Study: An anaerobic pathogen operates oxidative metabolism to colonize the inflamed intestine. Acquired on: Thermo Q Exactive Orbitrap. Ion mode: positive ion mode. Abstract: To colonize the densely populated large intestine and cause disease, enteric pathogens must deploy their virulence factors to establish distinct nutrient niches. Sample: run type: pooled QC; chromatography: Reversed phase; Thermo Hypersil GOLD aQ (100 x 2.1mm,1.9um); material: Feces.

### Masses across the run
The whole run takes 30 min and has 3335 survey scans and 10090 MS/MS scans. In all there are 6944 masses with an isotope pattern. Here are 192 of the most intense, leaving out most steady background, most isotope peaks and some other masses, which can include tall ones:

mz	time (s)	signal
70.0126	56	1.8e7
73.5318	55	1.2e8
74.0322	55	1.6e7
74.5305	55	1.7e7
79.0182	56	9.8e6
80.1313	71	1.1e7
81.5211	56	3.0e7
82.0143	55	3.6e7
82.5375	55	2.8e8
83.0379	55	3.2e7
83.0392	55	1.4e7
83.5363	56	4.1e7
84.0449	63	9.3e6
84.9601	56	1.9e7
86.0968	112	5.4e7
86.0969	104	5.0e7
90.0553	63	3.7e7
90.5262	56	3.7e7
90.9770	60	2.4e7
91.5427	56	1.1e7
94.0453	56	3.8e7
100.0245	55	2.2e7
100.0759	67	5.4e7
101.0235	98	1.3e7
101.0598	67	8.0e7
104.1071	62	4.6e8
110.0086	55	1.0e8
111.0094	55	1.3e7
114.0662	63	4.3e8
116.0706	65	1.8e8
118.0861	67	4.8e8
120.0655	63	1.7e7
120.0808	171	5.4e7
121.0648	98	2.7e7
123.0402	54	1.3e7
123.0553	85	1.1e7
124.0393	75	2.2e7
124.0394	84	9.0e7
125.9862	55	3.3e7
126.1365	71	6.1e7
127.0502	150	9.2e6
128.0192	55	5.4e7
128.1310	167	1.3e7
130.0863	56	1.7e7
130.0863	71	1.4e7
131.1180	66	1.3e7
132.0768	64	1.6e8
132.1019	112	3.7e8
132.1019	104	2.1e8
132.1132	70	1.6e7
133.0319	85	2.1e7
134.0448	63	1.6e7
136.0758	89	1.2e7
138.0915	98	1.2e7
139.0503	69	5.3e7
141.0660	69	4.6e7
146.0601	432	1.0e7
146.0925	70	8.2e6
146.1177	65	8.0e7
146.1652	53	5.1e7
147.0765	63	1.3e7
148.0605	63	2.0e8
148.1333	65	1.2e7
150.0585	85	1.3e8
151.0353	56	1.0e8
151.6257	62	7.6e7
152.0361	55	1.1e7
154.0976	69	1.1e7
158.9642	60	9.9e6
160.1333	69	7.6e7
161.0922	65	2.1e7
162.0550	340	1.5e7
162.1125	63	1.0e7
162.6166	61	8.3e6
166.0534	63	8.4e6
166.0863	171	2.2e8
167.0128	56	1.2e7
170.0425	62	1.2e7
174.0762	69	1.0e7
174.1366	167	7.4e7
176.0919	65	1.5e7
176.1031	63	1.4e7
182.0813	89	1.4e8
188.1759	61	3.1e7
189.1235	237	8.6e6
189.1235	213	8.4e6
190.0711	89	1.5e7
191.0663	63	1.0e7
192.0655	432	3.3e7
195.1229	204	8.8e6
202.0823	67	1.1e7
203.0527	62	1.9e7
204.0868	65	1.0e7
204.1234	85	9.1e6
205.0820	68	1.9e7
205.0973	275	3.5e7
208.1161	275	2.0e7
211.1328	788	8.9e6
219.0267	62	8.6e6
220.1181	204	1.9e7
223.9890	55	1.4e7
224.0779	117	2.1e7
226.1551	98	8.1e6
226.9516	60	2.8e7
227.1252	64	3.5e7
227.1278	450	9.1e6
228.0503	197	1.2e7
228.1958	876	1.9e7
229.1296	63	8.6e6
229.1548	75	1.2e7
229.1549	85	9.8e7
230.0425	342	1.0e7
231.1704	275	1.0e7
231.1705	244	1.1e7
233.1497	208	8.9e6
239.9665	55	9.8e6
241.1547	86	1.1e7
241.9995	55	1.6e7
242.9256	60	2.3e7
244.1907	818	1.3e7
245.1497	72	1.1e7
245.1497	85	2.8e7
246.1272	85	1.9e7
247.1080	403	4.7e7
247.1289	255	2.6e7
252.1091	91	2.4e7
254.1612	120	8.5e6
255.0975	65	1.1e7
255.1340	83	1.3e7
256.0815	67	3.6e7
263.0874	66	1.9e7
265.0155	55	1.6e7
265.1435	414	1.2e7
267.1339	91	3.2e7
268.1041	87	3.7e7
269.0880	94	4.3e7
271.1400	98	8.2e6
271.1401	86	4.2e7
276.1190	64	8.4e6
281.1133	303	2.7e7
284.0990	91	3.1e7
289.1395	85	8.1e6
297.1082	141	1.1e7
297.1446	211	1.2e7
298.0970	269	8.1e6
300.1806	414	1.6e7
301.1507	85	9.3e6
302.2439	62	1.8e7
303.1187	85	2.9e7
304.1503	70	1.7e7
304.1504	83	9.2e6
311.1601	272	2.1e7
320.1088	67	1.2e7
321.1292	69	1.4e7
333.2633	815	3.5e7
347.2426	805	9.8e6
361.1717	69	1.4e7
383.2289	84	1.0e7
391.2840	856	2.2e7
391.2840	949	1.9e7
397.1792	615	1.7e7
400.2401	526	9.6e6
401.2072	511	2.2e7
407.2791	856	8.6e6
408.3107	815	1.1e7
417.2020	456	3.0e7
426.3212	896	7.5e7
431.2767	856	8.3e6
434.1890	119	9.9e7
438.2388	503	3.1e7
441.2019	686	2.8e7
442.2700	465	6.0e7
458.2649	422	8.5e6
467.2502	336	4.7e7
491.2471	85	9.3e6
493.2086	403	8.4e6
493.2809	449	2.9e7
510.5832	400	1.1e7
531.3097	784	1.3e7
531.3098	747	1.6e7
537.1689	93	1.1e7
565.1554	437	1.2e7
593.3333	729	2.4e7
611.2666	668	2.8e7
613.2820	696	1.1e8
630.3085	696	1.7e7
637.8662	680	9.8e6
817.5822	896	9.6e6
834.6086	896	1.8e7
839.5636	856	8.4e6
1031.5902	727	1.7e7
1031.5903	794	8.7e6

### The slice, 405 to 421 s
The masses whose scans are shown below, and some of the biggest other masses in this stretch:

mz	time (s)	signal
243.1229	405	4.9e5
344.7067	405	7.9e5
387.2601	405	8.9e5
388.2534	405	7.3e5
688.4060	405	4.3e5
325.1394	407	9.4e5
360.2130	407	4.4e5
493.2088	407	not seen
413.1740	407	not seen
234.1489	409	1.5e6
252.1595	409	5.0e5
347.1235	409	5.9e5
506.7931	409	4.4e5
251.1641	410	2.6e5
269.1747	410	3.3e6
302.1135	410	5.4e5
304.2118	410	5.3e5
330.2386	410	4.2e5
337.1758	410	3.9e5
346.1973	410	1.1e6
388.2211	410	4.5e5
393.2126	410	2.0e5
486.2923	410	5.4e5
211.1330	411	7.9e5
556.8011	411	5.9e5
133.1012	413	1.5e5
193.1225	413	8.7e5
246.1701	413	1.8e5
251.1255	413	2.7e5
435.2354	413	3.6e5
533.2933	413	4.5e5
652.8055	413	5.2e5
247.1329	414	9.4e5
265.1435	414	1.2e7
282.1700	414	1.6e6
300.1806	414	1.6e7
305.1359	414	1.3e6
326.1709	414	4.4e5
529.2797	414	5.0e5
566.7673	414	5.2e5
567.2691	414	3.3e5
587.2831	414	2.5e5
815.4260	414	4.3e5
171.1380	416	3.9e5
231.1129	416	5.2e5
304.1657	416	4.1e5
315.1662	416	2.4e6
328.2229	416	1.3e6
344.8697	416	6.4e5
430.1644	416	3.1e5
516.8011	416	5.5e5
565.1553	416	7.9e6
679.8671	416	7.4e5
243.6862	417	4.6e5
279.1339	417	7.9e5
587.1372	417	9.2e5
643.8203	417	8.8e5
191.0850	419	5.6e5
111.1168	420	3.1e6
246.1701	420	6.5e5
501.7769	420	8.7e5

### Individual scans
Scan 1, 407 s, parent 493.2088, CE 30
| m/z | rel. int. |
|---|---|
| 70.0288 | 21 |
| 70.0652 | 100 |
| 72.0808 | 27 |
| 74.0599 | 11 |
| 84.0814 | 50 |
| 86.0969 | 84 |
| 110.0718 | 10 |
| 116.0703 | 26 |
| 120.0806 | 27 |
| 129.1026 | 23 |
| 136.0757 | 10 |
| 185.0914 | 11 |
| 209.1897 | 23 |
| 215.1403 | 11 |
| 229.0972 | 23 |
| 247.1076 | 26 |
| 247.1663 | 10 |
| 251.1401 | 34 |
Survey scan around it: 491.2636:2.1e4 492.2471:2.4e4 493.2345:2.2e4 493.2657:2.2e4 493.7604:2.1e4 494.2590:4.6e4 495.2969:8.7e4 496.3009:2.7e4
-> Tentative composition C26H29N4O6+. A better scan would help confirm this.
Fragment ions: 251.1401 C13H19N2O3+; 247.1076 C13H15N2O3+; 229.0972 C13H13N2O2+; 185.0914 C8H13N2O3+; 136.0757 C8H10NO+; 129.1026 C6H13N2O+; 120.0806 C8H10N+; 116.0703 C5H10NO2+; 110.0718 C5H8N3+; 86.0969 C5H12N+; 84.0814 C5H10N+; 74.0599 C3H8NO+; 72.0808 C4H10N+; 70.0652 C4H8N+; 70.0288 C3H4NO+

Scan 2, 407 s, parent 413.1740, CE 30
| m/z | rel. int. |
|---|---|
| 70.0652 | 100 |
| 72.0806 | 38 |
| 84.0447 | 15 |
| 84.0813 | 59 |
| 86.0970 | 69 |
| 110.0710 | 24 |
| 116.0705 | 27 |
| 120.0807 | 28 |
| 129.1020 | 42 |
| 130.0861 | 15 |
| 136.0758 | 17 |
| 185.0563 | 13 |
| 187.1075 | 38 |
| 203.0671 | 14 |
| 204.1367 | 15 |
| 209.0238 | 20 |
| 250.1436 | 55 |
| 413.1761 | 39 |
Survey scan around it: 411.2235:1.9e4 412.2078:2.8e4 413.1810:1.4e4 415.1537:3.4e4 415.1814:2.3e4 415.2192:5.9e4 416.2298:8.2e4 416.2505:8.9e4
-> Fragments with one fitting formula: 136.0758 C8H10NO+, 130.0861 C6H12NO2+, 129.1020 C6H13N2O+, 120.0807 C8H10N+, 116.0705 C5H10NO2+, 110.0710 C5H8N3+, 86.0970 C5H12N+, 84.0813 C5H10N+, 84.0447 C4H6NO+, 72.0806 C4H10N+, 70.0652 C4H8N+. Tentative formulas, best first: C19H29N2O6S+ 0.29. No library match.

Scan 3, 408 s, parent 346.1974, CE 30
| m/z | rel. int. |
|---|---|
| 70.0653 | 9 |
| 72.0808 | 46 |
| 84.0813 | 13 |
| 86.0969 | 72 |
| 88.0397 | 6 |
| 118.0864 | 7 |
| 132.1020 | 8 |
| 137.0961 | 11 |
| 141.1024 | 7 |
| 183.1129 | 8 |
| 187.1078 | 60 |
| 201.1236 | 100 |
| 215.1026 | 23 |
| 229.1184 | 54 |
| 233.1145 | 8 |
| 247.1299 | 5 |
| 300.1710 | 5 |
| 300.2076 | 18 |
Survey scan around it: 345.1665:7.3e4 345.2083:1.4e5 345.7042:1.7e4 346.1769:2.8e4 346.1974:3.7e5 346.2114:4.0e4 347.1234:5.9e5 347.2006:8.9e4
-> Tentatively Ile-Asp-Val, CCC(C)C(N)C(=O)NC(CC(=O)O)C(=O)NC(C(=O)O)C(C)C or a related isomer (C15H27N3O6, [M+H]+). Class: Polypeptides.
Chance of each structure for C15H27N3O6 [M+H]+: Ile-Asp-Val, CCC(C)C(N)C(=O)NC(CC(=O)O)C(=O)NC(C(=O)O)C(C)C 45%; Leu-Asp-Val, CC(C)CC(N)C(=O)NC(CC(=O)O)C(=O)NC(C(=O)O)C(C)C 17%; something else 38%
Fragment ions: 247.1299 C10H19N2O5+; 229.1184 C10H17N2O4+; 215.1026 C9H15N2O4+; 201.1236 C9H17N2O3+; 187.1078 C8H15N2O3+; 183.1129 C9H15N2O2+; 141.1024 C7H13N2O+; 137.0961 C9H13O+; 132.1020 C6H14NO2+; 118.0864 C5H12NO2+; 88.0397 C3H6NO2+; 86.0969 C5H12N+; 84.0813 C5H10N+; 72.0808 C4H10N+; 70.0653 C4H8N+

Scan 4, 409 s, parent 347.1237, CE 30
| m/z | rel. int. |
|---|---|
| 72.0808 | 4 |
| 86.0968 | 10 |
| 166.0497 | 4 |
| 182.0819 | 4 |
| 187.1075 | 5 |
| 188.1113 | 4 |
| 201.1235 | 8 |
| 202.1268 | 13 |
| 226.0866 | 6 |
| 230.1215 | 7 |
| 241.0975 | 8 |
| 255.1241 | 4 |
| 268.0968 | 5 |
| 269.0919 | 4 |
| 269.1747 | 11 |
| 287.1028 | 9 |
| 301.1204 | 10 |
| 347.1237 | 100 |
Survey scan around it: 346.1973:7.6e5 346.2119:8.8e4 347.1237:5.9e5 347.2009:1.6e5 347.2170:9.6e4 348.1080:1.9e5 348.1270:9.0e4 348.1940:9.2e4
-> Ion C17H19N2O6+, likely [M+H]+ of C17H18N2O6; structure open. A better scan would help confirm this.
Fragment ions: 347.1237 precursor; 287.1028 C15H15N2O4+; 269.0919 C15H13N2O3+; 268.0968 C16H14NO3+; 241.0975 C14H13N2O2+; 226.0866 C14H12NO2+; 182.0819 C9H12NO3+; 166.0497 C8H8NO3+; 86.0968 C5H12N+; 72.0808 C4H10N+

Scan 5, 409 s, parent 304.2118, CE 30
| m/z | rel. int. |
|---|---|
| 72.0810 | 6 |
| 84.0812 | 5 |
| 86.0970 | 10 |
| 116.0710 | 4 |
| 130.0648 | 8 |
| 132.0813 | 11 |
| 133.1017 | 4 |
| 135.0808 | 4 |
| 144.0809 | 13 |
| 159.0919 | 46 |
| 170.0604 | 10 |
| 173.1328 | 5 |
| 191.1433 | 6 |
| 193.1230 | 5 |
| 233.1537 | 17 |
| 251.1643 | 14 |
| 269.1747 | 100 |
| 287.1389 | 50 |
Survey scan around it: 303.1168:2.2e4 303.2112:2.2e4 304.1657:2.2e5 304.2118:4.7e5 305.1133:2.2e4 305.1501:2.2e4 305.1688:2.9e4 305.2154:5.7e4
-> Ion C15H30NO5+, likely [M+NH4]+ of C15H26O5; structure open.
Fragment ions: 269.1747 C15H25O4+; 251.1643 C15H23O3+; 233.1537 C15H21O2+; 193.1230 C12H17O2+; 191.1433 C13H19O+; 173.1328 C13H17+

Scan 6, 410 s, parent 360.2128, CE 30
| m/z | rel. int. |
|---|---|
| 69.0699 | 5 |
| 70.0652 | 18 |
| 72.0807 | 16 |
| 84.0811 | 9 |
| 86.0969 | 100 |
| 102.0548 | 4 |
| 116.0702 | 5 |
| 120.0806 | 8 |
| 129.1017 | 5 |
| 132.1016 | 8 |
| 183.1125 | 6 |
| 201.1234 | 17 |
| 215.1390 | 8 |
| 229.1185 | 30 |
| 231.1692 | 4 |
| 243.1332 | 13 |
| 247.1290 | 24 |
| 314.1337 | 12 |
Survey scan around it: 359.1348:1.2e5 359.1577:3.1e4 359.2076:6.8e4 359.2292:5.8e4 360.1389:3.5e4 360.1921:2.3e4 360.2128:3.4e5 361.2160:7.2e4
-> Ion C16H30N3O6+, likely [M+H]+ of C16H29N3O6; structure open.
Chance of each structure for C16H29N3O6 [M+H]+: Ile-Asp-Ile, CCC(C)C(N)C(=O)NC(CC(=O)O)C(=O)NC(C(=O)O)C(C)CC 11%; Leu-Asp-Leu, CC(C)CC(N)C(=O)NC(CC(=O)O)C(=O)NC(CC(C)C)C(=O)O 8%; Leu-Asp-Ile, CCC(C)C(NC(=O)C(CC(=O)O)NC(=O)C(N)CC(C)C)C(=O)O 7%; Ile-Asp-Leu, CCC(C)C(N)C(=O)NC(CC(=O)O)C(=O)NC(CC(C)C)C(=O)O 6%; something else 68%
Fragment ions: 247.1290 C10H19N2O5+; 243.1332 C11H19N2O4+; 229.1185 C10H17N2O4+; 215.1390 C10H19N2O3+; 201.1234 C9H17N2O3+; 183.1125 C9H15N2O2+; 132.1016 C6H14NO2+; 129.1017 C6H13N2O+; 120.0806 C8H10N+; 116.0702 C5H10NO2+; 102.0548 C4H8NO2+; 86.0969 C5H12N+; 84.0811 C5H10N+; 72.0807 C4H10N+; 70.0652 C4H8N+; 69.0699 C5H9+

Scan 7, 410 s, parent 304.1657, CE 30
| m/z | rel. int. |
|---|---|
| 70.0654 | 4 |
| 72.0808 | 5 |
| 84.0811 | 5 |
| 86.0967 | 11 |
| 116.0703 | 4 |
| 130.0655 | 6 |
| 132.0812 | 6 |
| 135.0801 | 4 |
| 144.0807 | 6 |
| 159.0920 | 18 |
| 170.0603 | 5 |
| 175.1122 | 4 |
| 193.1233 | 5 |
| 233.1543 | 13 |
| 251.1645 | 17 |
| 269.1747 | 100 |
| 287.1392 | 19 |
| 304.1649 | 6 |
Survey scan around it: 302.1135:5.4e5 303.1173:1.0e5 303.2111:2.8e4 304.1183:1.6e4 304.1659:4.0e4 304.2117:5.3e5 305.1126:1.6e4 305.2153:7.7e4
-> Ion formula C16H22N3O3+; adduct and structure open. Some main peaks are unassigned, so the spectrum may be mixed. The spectrum may be mixed.

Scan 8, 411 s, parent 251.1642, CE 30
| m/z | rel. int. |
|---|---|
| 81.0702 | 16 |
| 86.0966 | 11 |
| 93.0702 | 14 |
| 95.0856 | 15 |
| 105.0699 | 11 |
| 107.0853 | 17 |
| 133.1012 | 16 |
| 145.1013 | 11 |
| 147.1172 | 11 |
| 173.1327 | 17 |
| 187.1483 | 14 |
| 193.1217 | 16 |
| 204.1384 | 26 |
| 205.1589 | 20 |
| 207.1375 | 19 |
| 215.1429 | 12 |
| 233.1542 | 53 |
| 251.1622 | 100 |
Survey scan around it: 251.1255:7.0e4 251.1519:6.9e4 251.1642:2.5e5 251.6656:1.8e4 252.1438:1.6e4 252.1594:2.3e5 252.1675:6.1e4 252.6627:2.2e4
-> Elutes with scan 5, and the two masses fit one molecule, C15H26O5, as [M+NH4]+ there and [M+H-2H2O]+ here. Without that clue: Losses from the precursor: H2O to 233.1542, 2 H2O to 215.1429, CH2O2 to 205.1589, CH2O2 + H2O to 187.1483. Fragments with one fitting formula: 173.1327 C13H17+, 147.1172 C11H15+, 145.1013 C11H13+, 133.1012 C10H13+, 107.0853 C8H11+, 105.0699 C8H9+, 95.0856 C7H11+, 93.0702 C7H9+, 86.0966 C5H12N+, 81.0702 C6H9+. No confident formula. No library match.

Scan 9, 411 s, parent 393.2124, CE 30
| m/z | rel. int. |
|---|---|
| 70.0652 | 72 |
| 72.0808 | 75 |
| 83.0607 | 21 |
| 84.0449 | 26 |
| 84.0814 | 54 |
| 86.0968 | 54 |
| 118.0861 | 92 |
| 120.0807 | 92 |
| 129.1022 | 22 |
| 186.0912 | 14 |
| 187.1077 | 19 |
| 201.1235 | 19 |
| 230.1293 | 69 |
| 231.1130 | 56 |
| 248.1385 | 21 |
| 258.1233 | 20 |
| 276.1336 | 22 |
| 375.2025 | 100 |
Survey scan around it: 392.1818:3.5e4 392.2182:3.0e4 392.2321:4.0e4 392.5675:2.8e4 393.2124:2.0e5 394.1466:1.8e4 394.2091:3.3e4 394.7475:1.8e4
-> Likely Gln-Phe-Val, CC(C)C(NC(=O)C(Cc1ccccc1)NC(=O)C(N)CCC(N)=O)C(=O)O or a close isomer (C19H28N4O5, [M+H]+). Class: Polypeptides.
Fragment ions: 375.2025 C19H27N4O4+; 276.1336 C14H18N3O3+; 258.1233 C14H16N3O2+; 231.1130 C13H15N2O2+; 230.1293 C13H16N3O+; 201.1235 C9H17N2O3+; 187.1077 C8H15N2O3+; 186.0912 C12H12NO+; 129.1022 C6H13N2O+; 120.0807 C8H10N+; 118.0861 C5H12NO2+; 86.0968 C5H12N+; 84.0814 C5H10N+; 84.0449 C4H6NO+; 83.0607 C4H7N2+; 72.0808 C4H10N+; 70.0652 C4H8N+

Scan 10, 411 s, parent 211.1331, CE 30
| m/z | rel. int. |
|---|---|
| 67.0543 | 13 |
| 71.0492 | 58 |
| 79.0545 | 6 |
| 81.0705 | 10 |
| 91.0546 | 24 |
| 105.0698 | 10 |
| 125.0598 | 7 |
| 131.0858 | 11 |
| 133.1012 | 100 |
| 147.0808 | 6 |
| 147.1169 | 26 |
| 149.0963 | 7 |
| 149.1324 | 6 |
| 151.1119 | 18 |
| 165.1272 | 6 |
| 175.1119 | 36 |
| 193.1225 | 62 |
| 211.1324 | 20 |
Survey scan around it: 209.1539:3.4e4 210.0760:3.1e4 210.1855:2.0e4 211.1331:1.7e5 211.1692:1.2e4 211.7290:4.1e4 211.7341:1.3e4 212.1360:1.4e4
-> Ion formula C12H19O3+; adduct and structure open.
Fragment ions: 211.1324 precursor; 193.1225 C12H17O2+; 175.1119 C12H15O+; 165.1272 C11H17O+; 151.1119 C10H15O+; 149.1324 C11H17+; 149.0963 C10H13O+; 147.1169 C11H15+; 147.0808 C10H11O+; 133.1012 C10H13+; 131.0858 C10H11+; 125.0598 C7H9O2+; 105.0698 C8H9+; 91.0546 C7H7+; 81.0705 C6H9+; 79.0545 C6H7+; 71.0492 C4H7O+; 67.0543 C5H7+

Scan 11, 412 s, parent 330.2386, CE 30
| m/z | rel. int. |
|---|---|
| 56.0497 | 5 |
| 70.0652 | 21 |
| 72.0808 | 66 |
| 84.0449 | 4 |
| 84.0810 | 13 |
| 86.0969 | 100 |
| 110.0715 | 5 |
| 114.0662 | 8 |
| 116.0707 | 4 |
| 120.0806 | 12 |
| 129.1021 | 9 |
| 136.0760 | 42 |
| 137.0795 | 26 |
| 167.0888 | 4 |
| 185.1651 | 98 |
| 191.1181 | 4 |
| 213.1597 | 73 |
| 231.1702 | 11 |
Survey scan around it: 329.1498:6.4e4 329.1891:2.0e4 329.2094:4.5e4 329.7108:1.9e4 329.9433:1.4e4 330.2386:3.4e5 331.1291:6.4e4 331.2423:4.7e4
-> Ion C16H32N3O4+, likely [M+H]+ of C16H31N3O4; structure open.
Chance of each structure for C16H31N3O4 [M+H]+: Leu-Val-Val, CC(C)CC(N)C(=O)NC(C(=O)NC(C(=O)O)C(C)C)C(C)C 11%; Ile-Val-Val, CCC(C)C(N)C(=O)NC(C(=O)NC(C(=O)O)C(C)C)C(C)C 5%; Val-Ile-Val, CCC(C)C(NC(=O)C(N)C(C)C)C(=O)NC(C(=O)O)C(C)C 5%; Val-Leu-Val, CC(C)CC(NC(=O)C(N)C(C)C)C(=O)NC(C(=O)O)C(C)C 3%; something else 76%
Fragment ions: 231.1702 C11H23N2O3+; 213.1597 C11H21N2O2+; 185.1651 C10H21N2O+; 136.0760 C8H10NO+; 129.1021 C6H13N2O+; 120.0806 C8H10N+; 114.0662 C4H8N3O+; 110.0715 C5H8N3+; 86.0969 C5H12N+; 84.0810 C5H10N+; 84.0449 C4H6NO+; 72.0808 C4H10N+; 70.0652 C4H8N+; 56.0497 C3H6N+

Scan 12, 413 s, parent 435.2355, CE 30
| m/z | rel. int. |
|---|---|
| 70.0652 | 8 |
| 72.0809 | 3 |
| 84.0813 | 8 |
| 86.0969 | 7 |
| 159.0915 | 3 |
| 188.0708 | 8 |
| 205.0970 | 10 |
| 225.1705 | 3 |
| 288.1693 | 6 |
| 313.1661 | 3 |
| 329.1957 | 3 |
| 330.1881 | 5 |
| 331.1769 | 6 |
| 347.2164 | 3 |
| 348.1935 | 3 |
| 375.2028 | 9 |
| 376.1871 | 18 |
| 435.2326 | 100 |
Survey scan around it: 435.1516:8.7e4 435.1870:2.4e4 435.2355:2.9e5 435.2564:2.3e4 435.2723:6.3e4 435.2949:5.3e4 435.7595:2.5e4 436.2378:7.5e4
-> Fragments with one fitting formula: 159.0915 C10H11N2+, 86.0969 C5H12N+, 84.0813 C5H10N+, 72.0809 C4H10N+, 70.0652 C4H8N+. No confident formula. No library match. The spectrum may be mixed.

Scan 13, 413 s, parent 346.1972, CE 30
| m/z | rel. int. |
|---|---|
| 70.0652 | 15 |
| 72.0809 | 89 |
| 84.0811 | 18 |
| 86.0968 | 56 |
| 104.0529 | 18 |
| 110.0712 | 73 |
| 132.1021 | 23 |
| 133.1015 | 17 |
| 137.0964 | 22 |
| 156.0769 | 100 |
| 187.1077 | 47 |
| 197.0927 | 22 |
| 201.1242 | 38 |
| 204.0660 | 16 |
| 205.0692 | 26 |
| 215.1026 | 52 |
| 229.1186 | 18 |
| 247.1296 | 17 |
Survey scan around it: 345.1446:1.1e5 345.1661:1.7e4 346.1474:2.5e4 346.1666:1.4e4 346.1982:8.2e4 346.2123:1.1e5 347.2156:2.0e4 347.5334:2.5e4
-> Ion C15H28N3O6+, likely [M+H]+ of C15H27N3O6; structure open.
Fragment ions: 247.1296 C10H19N2O5+; 229.1186 C10H17N2O4+; 215.1026 C9H15N2O4+; 201.1242 C9H17N2O3+; 197.0927 C9H13N2O3+; 187.1077 C8H15N2O3+; 156.0769 C6H10N3O2+; 137.0964 C9H13O+; 133.1015 C10H13+; 132.1021 C6H14NO2+; 110.0712 C5H8N3+; 86.0968 C5H12N+; 84.0811 C5H10N+; 72.0809 C4H10N+; 70.0652 C4H8N+

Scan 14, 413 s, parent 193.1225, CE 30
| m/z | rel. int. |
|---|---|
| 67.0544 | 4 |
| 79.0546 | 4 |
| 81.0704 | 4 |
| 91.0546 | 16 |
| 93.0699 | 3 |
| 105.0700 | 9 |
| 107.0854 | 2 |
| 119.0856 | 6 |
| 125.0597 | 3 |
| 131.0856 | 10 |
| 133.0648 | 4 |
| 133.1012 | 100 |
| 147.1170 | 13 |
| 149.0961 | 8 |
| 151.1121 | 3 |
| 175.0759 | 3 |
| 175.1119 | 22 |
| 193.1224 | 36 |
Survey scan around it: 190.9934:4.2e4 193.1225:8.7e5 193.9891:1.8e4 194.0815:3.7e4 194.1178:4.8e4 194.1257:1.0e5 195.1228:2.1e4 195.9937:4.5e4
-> Ion formula C12H17O2+; adduct and structure open.
Fragment ions: 193.1224 precursor; 175.1119 C12H15O+; 149.0961 C10H13O+; 147.1170 C11H15+; 133.1012 C10H13+; 131.0856 C10H11+; 119.0856 C9H11+; 105.0700 C8H9+; 91.0546 C7H7+; 81.0704 C6H9+; 79.0546 C6H7+

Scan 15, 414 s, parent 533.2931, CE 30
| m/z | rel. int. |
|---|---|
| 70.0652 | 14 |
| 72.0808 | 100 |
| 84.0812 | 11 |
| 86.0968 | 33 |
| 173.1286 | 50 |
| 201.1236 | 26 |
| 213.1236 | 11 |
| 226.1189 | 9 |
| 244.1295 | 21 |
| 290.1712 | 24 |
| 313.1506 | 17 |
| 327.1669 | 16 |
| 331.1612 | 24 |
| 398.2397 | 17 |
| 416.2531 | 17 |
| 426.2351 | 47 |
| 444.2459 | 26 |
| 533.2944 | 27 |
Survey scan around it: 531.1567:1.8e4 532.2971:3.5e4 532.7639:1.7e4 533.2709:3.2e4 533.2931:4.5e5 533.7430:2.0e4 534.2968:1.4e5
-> Tentative composition C22H41N6O9+.
Fragment ions: 533.2944 precursor; 444.2459 C19H34N5O7+; 426.2351 C19H32N5O6+; 331.1612 C13H23N4O6+; 327.1669 C14H23N4O5+; 290.1712 C12H24N3O5+; 244.1295 C10H18N3O4+; 226.1189 C10H16N3O3+; 213.1236 C10H17N2O3+; 201.1236 C9H17N2O3+; 173.1286 C8H17N2O2+; 86.0968 C5H12N+; 84.0812 C5H10N+; 72.0808 C4H10N+; 70.0652 C4H8N+

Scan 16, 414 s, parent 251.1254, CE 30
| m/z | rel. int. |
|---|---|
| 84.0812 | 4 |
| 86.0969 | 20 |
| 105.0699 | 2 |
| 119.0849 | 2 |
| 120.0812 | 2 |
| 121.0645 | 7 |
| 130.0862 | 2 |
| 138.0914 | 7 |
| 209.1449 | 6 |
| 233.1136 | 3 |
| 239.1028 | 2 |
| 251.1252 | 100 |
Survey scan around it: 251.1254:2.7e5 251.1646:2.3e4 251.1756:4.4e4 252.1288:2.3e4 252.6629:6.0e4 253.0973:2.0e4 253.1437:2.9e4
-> Fragments with one fitting formula: 130.0862 C6H12NO2+, 120.0812 C8H10N+, 86.0969 C5H12N+, 84.0812 C5H10N+. No confident formula. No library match.

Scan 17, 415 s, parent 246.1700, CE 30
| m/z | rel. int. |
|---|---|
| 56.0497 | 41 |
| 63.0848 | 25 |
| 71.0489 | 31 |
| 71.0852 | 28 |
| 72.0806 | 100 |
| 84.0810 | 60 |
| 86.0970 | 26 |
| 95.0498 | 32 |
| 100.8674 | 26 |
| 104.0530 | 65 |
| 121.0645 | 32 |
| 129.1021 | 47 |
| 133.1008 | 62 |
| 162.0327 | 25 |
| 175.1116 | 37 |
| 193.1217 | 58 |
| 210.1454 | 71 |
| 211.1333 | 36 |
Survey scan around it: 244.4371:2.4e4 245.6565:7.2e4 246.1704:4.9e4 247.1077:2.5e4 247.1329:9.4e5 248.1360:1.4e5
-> Ion formula C12H24NO4+; adduct and structure open.
Fragment ions: 211.1333 C12H19O3+; 193.1217 C12H17O2+; 175.1116 C12H15O+; 133.1008 C10H13+; 121.0645 C8H9O+; 95.0498 C6H7O+; 71.0852 C5H11+; 71.0489 C4H7O+

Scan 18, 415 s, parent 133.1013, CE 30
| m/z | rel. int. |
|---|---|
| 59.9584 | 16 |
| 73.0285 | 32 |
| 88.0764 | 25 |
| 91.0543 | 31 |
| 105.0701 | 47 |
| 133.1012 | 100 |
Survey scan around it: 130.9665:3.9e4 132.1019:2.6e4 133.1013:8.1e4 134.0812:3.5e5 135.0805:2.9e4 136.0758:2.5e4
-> Appears at about the same time as scan 14, which has this ion among its fragments, so it may be a piece formed before the scan. From this scan alone: Ion formula C10H13+; adduct and structure open. Possibly formed in the source.
Fragment ions: 133.1012 precursor; 105.0701 C8H9+; 91.0543 C7H7+

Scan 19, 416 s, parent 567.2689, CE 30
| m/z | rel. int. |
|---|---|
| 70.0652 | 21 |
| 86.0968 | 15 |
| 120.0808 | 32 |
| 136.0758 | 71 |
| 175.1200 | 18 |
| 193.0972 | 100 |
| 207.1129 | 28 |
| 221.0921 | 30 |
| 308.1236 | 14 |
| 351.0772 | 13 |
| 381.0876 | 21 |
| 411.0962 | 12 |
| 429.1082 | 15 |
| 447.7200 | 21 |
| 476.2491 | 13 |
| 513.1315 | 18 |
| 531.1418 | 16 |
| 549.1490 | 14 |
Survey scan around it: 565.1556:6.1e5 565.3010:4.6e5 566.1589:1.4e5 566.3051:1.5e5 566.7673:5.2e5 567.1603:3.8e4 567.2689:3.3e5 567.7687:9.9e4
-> Fragments with one fitting formula: 136.0758 C8H10NO+, 120.0808 C8H10N+, 86.0968 C5H12N+, 70.0652 C4H8N+. No confident formula. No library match. The spectrum may be mixed.

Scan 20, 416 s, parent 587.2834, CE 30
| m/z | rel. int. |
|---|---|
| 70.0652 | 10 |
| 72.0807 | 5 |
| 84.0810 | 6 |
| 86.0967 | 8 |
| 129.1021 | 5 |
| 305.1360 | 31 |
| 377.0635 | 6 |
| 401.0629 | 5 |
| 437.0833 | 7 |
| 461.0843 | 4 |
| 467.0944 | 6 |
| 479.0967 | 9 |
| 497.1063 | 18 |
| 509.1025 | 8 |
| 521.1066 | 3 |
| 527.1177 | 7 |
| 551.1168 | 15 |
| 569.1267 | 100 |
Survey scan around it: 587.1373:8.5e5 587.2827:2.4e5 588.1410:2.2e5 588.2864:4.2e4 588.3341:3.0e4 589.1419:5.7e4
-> Fragments with one fitting formula: 86.0967 C5H12N+, 84.0810 C5H10N+, 70.0652 C4H8N+. No confident formula. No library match. The spectrum may be mixed.

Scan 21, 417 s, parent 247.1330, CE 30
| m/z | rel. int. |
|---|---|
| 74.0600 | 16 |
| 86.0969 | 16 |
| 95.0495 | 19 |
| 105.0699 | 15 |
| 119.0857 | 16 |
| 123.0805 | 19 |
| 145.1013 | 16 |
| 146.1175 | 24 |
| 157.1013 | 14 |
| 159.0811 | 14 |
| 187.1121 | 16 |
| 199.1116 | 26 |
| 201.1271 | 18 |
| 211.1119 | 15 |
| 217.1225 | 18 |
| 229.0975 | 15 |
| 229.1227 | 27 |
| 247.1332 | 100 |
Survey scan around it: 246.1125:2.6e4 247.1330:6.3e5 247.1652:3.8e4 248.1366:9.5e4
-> Losses from the precursor: H2O to 229.1227, CH2O to 217.1225, CH2O2 to 201.1271, C2H4O2 to 187.1121. Fragments with one fitting formula: 157.1013 C12H13+, 145.1013 C11H13+, 123.0805 C8H11O+, 119.0857 C9H11+, 105.0699 C8H9+, 95.0495 C6H7O+, 86.0969 C5H12N+, 74.0600 C3H8NO+. No confident formula. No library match.

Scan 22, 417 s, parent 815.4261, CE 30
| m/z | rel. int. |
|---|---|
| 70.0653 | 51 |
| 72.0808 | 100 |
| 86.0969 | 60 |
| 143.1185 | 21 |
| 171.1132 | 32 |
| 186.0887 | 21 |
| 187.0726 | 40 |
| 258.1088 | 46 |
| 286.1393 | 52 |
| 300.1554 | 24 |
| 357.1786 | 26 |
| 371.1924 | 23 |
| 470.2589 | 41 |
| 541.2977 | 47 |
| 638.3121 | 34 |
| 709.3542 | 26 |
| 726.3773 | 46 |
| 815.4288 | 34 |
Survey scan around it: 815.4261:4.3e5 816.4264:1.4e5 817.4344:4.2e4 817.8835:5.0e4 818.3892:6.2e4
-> Tentative composition C34H59N10O13+.
Fragment ions: 815.4288 precursor; 726.3773 C31H52N9O11+; 638.3121 C23H44N9O12+; 357.1786 C16H21N8O2+; 300.1554 C13H22N3O5+; 286.1393 C12H20N3O5+; 258.1088 C10H16N3O5+; 187.0726 C8H7N6+; 171.1132 C8H15N2O2+; 143.1185 C7H15N2O+; 86.0969 C5H12N+; 72.0808 C4H10N+; 70.0653 C4H8N+

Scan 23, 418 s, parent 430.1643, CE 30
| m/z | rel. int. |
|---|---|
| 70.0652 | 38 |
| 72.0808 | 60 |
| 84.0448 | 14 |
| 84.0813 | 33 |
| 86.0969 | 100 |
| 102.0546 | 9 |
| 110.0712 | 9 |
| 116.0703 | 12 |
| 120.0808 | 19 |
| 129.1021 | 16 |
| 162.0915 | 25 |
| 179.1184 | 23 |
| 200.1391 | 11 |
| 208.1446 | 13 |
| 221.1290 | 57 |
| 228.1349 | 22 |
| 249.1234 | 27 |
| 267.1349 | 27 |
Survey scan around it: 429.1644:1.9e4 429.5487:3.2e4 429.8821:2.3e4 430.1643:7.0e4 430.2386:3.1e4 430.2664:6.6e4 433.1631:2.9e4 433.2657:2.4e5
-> Tentative formulas, best first: C18H28N3O7S+ 0.79. If right, neutral C18H27N3O7S, [M+H]+. If C18H28N3O7S+: fragment formulas: 267.1349 C13H19N2O4+, 249.1234 C13H17N2O3+, 228.1349 C10H18N3O3+, 221.1290 C12H17N2O2+, 208.1446 C11H18N3O+, 200.1391 C9H18N3O2+, 179.1184 C10H15N2O+, 162.0915 C10H12NO+, 129.1021 C6H13N2O+, 120.0808 C8H10N+, 116.0703 C5H10NO2+, 110.0712 C5H8N3+, 102.0546 C4H8NO2+, 86.0969 C5H12N+, 84.0813 C5H10N+, 84.0448 C4H6NO+, 72.0808 C4H10N+, 70.0652 C4H8N+. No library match. The spectrum may be mixed.

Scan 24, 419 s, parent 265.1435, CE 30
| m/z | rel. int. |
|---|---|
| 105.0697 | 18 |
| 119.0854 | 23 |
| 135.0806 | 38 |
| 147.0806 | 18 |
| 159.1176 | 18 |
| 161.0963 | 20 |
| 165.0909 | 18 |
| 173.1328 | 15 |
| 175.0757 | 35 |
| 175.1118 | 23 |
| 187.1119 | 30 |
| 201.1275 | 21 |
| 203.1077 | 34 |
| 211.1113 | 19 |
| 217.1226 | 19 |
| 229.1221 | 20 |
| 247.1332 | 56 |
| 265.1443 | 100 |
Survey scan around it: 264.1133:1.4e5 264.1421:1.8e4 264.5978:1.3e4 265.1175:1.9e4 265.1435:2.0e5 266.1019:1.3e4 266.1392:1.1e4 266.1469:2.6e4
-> Losses from the precursor: H2O to 247.1332, 2 H2O to 229.1221, CH2O2 + H2O to 201.1275, C6H10O4 to 119.0854. Fragments with one fitting formula: 173.1328 C13H17+, 135.0806 C9H11O+, 119.0854 C9H11+, 105.0697 C8H9+. No confident formula. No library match.

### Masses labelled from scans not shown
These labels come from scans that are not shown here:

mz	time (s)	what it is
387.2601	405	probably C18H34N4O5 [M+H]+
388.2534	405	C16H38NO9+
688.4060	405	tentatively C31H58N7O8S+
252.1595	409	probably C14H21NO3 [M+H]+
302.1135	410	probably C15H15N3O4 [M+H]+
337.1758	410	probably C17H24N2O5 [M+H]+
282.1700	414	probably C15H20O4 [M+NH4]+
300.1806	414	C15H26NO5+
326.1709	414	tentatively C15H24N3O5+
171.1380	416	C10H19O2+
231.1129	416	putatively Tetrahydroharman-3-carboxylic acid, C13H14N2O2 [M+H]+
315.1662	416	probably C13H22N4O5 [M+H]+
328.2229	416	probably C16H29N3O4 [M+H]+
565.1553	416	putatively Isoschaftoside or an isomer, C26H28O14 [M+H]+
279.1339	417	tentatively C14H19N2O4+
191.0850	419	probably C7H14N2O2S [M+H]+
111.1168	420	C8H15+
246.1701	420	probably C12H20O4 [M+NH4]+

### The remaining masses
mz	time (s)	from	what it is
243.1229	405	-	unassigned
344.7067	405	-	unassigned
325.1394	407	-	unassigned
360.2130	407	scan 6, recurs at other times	probably C16H29N3O6 [M+H]+ (perhaps background, or a peak's tail)
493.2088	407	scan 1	tentatively C26H29N4O6+ (not in the survey scan, so doubtful)
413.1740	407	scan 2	unassigned
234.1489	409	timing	probably [M+H-H2O]+ of the molecule that gives 252.1595 (C14H21NO3)
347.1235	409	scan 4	probably C17H18N2O6 [M+H]+
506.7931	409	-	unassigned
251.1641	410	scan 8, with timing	probably [M+H-2H2O]+ of the molecule that gives 304.2118 (C15H26O5)
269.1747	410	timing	probably [M+H-H2O]+ of the molecule that gives 304.2118 (C15H26O5)
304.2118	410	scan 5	probably C15H26O5 [M+NH4]+
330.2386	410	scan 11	probably C16H31N3O4 [M+H]+
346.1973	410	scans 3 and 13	tentatively Ile-Asp-Val or an isomer, C15H27N3O6 [M+H]+
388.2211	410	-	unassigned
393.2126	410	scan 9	likely Gln-Phe-Val or an isomer, C19H28N4O5 [M+H]+
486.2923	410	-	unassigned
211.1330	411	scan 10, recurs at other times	C12H19O3+ (perhaps background, or a peak's tail)
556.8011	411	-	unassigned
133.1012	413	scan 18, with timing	C10H13+, probably an in-source fragment of the molecule that gives 193.1225 (C12H17O2+)
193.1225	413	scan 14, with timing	probably [M+H-2H2O]+ of the molecule that gives 246.1701 (C12H20O4)
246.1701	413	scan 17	C12H24NO4+, which with 251.1255 and 193.1225 fits [M+NH4]+ of C12H20O4
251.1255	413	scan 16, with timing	probably [M+Na]+ of the molecule that gives 246.1701 (C12H20O4)
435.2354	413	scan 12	unassigned
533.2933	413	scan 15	tentatively C22H41N6O9+
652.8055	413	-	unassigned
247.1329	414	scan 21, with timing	probably [M+H-2H2O]+ of the molecule that gives 300.1806 (C15H22O5)
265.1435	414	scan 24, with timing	probably [M+H-H2O]+ of the molecule that gives 300.1806 (C15H22O5)
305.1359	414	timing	probably [M+Na]+ of the molecule that gives 300.1806 (C15H22O5)
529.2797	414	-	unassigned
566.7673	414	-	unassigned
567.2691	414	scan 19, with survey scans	probably an isotope peak of 566.7673
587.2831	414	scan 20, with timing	probably [2M+Na]+ of the molecule that gives 300.1806 (C15H22O5)
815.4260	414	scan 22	tentatively C34H59N10O13+
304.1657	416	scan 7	probably C16H22N3O3+ (the spectrum may be mixed)
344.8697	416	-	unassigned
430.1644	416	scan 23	unassigned
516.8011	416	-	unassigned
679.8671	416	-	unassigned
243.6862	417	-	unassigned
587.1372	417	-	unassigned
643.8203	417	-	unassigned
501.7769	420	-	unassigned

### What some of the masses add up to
- At 409 s, 2 masses probably come from one molecule, C14H21NO3: 252.1595 [M+H]+ and 234.1489 [M+H-H2O]+.
- At 410 s, 3 masses probably come from one molecule, C15H26O5: 304.2118 [M+NH4]+, 269.1747 [M+H-H2O]+ and 251.1641 [M+H-2H2O]+.
- At 413 s, 3 masses probably come from one molecule, C12H20O4: 246.1701 [M+NH4]+, 251.1255 [M+Na]+ and 193.1225 [M+H-2H2O]+.
- At 414 s, 5 masses probably come from one molecule, C15H22O5: 300.1806 [M+NH4]+, 305.1359 [M+Na]+, 265.1435 [M+H-H2O]+, 247.1329 [M+H-2H2O]+ and 587.2831 [2M+Na]+.